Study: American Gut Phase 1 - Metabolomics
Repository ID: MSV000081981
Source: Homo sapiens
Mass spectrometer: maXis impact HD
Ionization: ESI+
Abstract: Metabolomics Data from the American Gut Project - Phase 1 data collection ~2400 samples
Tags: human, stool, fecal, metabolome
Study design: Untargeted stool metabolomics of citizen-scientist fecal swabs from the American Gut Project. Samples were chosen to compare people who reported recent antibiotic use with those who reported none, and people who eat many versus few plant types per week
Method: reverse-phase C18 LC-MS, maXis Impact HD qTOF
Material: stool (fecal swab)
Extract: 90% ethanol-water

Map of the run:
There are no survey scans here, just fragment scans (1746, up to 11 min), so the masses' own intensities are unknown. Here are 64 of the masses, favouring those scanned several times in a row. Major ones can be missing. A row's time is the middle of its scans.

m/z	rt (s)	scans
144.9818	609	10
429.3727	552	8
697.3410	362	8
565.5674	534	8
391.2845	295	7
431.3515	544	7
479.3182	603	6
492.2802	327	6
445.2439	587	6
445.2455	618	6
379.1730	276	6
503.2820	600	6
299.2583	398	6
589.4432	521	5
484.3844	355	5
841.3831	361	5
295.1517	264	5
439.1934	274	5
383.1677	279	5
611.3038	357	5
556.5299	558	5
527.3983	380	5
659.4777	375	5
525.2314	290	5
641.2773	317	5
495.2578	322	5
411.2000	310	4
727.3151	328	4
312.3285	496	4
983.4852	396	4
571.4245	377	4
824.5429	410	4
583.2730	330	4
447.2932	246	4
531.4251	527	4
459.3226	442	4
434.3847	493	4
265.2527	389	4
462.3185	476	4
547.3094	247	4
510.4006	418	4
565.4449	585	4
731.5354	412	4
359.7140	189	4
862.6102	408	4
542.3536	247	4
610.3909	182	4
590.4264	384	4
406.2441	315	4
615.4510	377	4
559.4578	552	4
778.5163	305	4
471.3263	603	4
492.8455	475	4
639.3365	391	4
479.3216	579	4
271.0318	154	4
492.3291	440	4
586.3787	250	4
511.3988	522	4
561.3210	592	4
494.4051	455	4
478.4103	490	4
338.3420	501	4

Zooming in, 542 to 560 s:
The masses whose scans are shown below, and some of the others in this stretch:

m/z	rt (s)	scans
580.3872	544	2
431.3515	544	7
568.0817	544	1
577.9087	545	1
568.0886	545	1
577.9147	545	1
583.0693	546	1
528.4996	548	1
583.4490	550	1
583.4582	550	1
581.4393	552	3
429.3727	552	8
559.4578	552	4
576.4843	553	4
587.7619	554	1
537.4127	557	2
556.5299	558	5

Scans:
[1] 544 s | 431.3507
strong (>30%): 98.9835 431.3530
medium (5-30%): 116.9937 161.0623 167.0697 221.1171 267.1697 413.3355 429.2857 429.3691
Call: Tentative composition C28H47O3+. A better scan would help confirm this. Much of the strong signal is not assigned to this ion.

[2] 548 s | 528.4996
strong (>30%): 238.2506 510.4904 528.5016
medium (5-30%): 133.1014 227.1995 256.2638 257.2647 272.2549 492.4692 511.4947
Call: Precursor loses H2O to 510.4904.

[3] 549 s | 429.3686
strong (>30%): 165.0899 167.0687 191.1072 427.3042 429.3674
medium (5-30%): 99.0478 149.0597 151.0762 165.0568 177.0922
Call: No annotation.

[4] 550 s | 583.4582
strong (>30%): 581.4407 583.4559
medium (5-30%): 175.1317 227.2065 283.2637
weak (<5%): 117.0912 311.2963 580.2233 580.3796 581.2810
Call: Ranked ion formulas (unconfirmed): C35H59N4O3+, score 0.18.

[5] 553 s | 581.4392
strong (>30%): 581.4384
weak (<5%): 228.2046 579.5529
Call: Tentative composition C32H62NaO7+. This ion alone may not settle the call.

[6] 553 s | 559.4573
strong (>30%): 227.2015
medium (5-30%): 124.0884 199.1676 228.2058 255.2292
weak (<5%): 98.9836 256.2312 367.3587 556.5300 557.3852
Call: Ion C32H63O7+, likely [M+H]+ of C32H62O7; structure open. A better scan would help confirm this.
Peaks:
  199.1676 C12H23O2+
  227.2015 C14H27O2+
Possible structures (probability):
  CCCCCCCCCCCC(=O)OCCOCCOCCOCCOC(=O)CCCCCCCCCCC as [M+H]+: 0.45
  CCCCCCCCCCCC(=O)OCCOCCOCCOCCOCCOCCOCCCCCCCC as [M+H-H2O]+: 0.07
  other: 0.48

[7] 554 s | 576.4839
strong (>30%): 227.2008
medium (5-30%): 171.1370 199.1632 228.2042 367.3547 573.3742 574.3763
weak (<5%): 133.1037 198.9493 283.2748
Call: Comes out with scan 6, and the two masses fit one molecule, C32H62O7, as [M+H]+ there and [M+NH4]+ here. The ion is then C32H66NO7+.
Peaks:
  171.1370 C10H19O2+
  227.2008 C14H27O2+
  367.3547 C24H47O2+

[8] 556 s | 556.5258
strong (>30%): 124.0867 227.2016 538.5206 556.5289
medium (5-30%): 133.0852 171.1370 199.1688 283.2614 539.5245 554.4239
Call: Ion formula C34H70NO4+; adduct and structure open. A better scan would help confirm this.

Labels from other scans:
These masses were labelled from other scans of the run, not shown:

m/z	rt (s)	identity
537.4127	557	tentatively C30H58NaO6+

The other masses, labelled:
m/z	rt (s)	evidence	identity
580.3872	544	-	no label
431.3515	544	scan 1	tentatively C28H47O3+ (the spectrum may be mixed)
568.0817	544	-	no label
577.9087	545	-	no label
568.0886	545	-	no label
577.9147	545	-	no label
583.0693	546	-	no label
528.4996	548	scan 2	no label
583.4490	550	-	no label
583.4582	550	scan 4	no label
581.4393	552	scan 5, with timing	probably [M+Na]+ of the molecule that gives 559.4578 (C32H62O7)
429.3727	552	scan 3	no label
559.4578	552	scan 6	probably C32H62O7 [M+H]+
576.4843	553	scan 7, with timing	probably [M+NH4]+ of the molecule that gives 559.4578 (C32H62O7)
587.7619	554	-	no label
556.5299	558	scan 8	probably C34H70NO4+

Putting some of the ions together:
- At 552 s, 3 masses probably come from one molecule, C32H62O7: 559.4578 [M+H]+, 581.4393 [M+Na]+ and 576.4843 [M+NH4]+.